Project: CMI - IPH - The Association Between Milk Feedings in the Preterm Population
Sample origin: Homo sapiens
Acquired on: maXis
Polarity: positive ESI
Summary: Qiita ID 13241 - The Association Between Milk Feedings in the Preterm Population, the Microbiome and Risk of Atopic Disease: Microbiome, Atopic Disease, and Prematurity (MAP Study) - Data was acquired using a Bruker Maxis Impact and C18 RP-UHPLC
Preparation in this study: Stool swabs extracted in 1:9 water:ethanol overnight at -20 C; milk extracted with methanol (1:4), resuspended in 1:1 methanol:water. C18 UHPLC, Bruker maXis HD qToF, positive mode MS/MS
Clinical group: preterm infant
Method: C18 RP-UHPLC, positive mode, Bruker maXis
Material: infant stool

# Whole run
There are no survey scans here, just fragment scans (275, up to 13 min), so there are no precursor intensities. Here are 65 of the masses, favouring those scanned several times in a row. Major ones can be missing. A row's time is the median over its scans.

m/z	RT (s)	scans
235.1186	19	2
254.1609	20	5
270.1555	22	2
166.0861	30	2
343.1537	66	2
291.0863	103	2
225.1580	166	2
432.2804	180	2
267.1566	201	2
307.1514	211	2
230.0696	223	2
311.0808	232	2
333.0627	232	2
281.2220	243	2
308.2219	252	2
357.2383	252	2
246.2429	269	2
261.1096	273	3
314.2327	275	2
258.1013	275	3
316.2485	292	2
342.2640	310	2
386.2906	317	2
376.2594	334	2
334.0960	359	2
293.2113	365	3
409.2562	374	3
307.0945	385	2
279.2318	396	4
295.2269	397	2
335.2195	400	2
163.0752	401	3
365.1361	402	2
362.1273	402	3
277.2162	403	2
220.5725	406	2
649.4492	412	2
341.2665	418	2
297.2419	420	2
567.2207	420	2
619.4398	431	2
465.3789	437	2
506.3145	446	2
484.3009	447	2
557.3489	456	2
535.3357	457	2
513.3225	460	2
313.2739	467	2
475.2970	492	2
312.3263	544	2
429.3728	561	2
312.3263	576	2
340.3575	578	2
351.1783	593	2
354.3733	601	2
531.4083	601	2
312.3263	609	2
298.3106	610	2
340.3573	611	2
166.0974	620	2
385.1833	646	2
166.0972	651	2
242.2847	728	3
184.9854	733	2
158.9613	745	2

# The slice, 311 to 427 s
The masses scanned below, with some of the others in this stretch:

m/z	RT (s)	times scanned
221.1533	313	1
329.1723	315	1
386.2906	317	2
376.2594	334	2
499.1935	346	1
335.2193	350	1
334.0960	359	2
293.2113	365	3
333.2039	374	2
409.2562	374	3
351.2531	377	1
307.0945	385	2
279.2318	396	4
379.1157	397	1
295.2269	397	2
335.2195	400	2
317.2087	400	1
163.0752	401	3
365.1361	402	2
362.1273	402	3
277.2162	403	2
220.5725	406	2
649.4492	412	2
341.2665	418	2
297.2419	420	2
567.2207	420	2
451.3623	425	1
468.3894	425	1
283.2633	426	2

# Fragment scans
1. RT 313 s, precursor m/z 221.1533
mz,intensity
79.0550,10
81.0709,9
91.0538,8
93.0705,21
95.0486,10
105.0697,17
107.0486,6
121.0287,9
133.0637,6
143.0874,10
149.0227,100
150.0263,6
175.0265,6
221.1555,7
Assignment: Tentative composition C14H21O2+. Much of the strong signal is not assigned to this ion.

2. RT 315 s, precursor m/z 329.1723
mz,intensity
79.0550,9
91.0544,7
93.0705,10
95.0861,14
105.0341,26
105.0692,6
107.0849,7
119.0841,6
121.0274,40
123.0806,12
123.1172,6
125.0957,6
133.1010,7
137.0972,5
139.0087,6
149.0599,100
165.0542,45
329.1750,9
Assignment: Small ions: 133.1010 C10H13+, 123.1172 C9H15+, 107.0849 C8H11+, 105.0692 C8H9+, 95.0861 C7H11+, 93.0705 C7H9+, 91.0544 C7H7+, 79.0550 C6H7+. Candidate ion formulas, none certain: C18H26NaO4+ 0.09.

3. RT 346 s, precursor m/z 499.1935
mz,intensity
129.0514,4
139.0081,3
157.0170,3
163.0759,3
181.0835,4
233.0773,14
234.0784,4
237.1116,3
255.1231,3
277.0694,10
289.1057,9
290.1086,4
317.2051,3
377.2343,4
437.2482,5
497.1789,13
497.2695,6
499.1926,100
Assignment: Unknown.

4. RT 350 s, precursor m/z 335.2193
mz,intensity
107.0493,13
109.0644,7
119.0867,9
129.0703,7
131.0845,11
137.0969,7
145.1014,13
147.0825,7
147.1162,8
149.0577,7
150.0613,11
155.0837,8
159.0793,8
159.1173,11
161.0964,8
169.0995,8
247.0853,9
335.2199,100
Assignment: Tentative composition C18H32NaO4+.
Peak formulas, by exact mass:
m/z 107.0493 C7H7O+
m/z 109.0644 C7H9O+
m/z 129.0703 C10H9+
m/z 131.0845 C10H11+
m/z 137.0969 C9H13O+
m/z 145.1014 C11H13+
m/z 147.1162 C11H15+
m/z 149.0577 C7H10NaO2+
m/z 159.0793 C11H11O+
m/z 159.1173 C12H15+
m/z 161.0964 C11H13O+
m/z 335.2199 C18H32NaO4+ (precursor)

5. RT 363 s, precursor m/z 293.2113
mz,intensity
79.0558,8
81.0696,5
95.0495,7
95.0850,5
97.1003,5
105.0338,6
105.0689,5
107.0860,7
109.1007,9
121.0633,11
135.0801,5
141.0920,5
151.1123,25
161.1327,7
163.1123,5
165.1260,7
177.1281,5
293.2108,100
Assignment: Ion formula C18H29O3+; adduct and structure open.
Peak formulas, by exact mass:
m/z 81.0696 C6H9+
m/z 95.0495 C6H7O+
m/z 95.0850 C7H11+
m/z 97.1003 C7H13+
m/z 105.0338 C7H5O+
m/z 105.0689 C8H9+
m/z 107.0860 C8H11+
m/z 109.1007 C8H13+
m/z 135.0801 C9H11O+
m/z 151.1123 C10H15O+
m/z 161.1327 C12H17+
m/z 163.1123 C11H15O+
m/z 177.1281 C12H17O+
m/z 293.2108 C18H29O3+ (precursor)

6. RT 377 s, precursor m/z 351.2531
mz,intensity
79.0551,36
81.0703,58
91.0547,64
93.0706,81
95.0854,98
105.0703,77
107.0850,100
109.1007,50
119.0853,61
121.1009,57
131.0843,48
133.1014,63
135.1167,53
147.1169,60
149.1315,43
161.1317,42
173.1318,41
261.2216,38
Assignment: Ion formula C21H35O4+; adduct and structure open.
Peak formulas, by exact mass:
m/z 79.0551 C6H7+
m/z 81.0703 C6H9+
m/z 91.0547 C7H7+
m/z 93.0706 C7H9+
m/z 95.0854 C7H11+
m/z 105.0703 C8H9+
m/z 107.0850 C8H11+
m/z 109.1007 C8H13+
m/z 119.0853 C9H11+
m/z 121.1009 C9H13+
m/z 131.0843 C10H11+
m/z 133.1014 C10H13+
m/z 135.1167 C10H15+
m/z 147.1169 C11H15+
m/z 149.1315 C11H17+
m/z 161.1317 C12H17+
m/z 173.1318 C13H17+
m/z 261.2216 C18H29O+ loss of C3H6O3

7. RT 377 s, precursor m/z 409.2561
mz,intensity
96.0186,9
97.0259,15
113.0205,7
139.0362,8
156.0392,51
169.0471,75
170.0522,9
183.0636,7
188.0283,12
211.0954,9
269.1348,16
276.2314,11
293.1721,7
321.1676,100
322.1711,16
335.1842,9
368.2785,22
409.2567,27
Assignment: Small ions: 96.0186 C3H2N3O+. Candidate ion formulas, none certain: C21H38NaO6+ 0.09.

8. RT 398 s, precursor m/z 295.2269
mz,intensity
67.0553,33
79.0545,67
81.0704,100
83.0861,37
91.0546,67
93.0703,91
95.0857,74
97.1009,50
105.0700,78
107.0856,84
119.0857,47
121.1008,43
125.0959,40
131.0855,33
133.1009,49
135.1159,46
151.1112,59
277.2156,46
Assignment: Ion formula C18H31O3+; adduct and structure open. Likely class: Fatty Acyls.
Peak formulas, by exact mass:
m/z 79.0545 C6H7+
m/z 81.0704 C6H9+
m/z 83.0861 C6H11+
m/z 91.0546 C7H7+
m/z 93.0703 C7H9+
m/z 95.0857 C7H11+
m/z 97.1009 C7H13+
m/z 105.0700 C8H9+
m/z 107.0856 C8H11+
m/z 119.0857 C9H11+
m/z 121.1008 C9H13+
m/z 125.0959 C8H13O+
m/z 131.0855 C10H11+
m/z 133.1009 C10H13+
m/z 135.1159 C10H15+
m/z 151.1112 C10H15O+
m/z 277.2156 C18H29O2+ loss of H2O

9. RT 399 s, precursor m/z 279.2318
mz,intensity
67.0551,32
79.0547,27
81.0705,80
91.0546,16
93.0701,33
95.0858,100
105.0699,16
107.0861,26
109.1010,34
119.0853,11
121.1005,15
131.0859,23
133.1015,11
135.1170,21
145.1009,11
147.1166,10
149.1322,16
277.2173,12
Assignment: Ion formula C18H31O2+; adduct and structure open. Likely class: Fatty Acyls.
Peak formulas, by exact mass:
m/z 67.0551 C5H7+
m/z 79.0547 C6H7+
m/z 81.0705 C6H9+
m/z 91.0546 C7H7+
m/z 93.0701 C7H9+
m/z 95.0858 C7H11+
m/z 105.0699 C8H9+
m/z 107.0861 C8H11+
m/z 109.1010 C8H13+
m/z 119.0853 C9H11+
m/z 121.1005 C9H13+
m/z 131.0859 C10H11+
m/z 133.1015 C10H13+
m/z 135.1170 C10H15+
m/z 145.1009 C11H13+
m/z 147.1166 C11H15+
m/z 149.1322 C11H17+

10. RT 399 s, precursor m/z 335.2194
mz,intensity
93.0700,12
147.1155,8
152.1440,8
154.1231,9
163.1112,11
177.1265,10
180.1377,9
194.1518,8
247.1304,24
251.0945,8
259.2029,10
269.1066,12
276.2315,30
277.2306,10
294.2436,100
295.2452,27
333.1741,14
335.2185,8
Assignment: Ion formula C18H32NaO4+; adduct and structure open. Much of the strong signal is not assigned to this ion.

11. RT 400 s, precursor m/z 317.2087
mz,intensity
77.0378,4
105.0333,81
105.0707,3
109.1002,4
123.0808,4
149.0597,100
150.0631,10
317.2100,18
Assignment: A weak lead: FA 18:3;O, C18H30O3, [M+Na]+. This ion alone may not settle the call.
Peak formulas, by exact mass:
m/z 77.0378 C6H5+
m/z 105.0333 C7H5O+
m/z 109.1002 C8H13+
m/z 123.0808 C8H11O+
m/z 149.0597 C9H9O2+
m/z 317.2100 C18H30NaO3+ (precursor)

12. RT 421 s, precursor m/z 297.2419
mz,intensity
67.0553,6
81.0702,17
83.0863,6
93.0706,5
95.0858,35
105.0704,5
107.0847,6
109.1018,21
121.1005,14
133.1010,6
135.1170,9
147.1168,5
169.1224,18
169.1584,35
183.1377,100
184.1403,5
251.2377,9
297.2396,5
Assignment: Tentative composition C18H33O3+. This scan alone may not settle the call.
Peak formulas, by exact mass:
m/z 81.0702 C6H9+
m/z 83.0863 C6H11+
m/z 93.0706 C7H9+
m/z 95.0858 C7H11+
m/z 105.0704 C8H9+
m/z 107.0847 C8H11+
m/z 109.1018 C8H13+
m/z 121.1005 C9H13+
m/z 133.1010 C10H13+
m/z 135.1170 C10H15+
m/z 147.1168 C11H15+
m/z 169.1224 C10H17O2+
m/z 169.1584 C11H21O+
m/z 183.1377 C11H19O2+
m/z 251.2377 C17H31O+ loss of CH2O2
m/z 297.2396 C18H33O3+ (precursor)

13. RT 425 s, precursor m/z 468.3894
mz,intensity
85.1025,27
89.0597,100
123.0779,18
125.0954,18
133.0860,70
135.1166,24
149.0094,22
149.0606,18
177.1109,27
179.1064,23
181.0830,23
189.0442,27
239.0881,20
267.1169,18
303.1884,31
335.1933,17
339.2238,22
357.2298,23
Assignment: Tentative composition C24H54NO7+.

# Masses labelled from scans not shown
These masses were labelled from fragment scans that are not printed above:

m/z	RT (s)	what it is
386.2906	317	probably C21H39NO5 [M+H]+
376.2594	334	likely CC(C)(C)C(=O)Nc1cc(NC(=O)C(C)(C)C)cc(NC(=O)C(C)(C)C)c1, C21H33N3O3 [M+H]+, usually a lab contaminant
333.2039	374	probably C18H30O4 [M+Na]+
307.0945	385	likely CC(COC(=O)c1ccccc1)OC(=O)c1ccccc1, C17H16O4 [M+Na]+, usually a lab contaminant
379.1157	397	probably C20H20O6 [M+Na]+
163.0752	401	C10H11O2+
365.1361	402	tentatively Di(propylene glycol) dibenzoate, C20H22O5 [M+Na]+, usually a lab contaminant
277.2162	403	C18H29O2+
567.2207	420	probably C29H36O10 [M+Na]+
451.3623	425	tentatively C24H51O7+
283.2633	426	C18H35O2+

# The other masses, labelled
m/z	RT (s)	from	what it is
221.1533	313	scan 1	tentatively C14H21O2+ (the spectrum may be mixed)
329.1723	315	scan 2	unknown
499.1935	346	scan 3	unknown
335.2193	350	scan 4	tentatively C18H32NaO4+
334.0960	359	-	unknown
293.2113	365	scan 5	C18H29O3+
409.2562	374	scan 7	unknown
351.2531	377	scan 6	C21H35O4+
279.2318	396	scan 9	C18H31O2+
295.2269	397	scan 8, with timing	probably [M+H]+ of the molecule that gives 317.2087 (tentatively FA 18:3;O)
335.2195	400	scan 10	probably C18H32NaO4+ (the spectrum may be mixed)
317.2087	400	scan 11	tentatively FA 18:3;O, C18H30O3 [M+Na]+
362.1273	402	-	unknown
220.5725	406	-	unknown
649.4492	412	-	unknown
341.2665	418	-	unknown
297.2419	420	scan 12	tentatively C18H33O3+
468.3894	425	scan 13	tentatively C24H54NO7+

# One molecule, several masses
- At 400 s, 2 masses probably come from one molecule, tentatively FA 18:3;O (C18H30O3): 317.2087 [M+Na]+ and 295.2269 [M+H]+.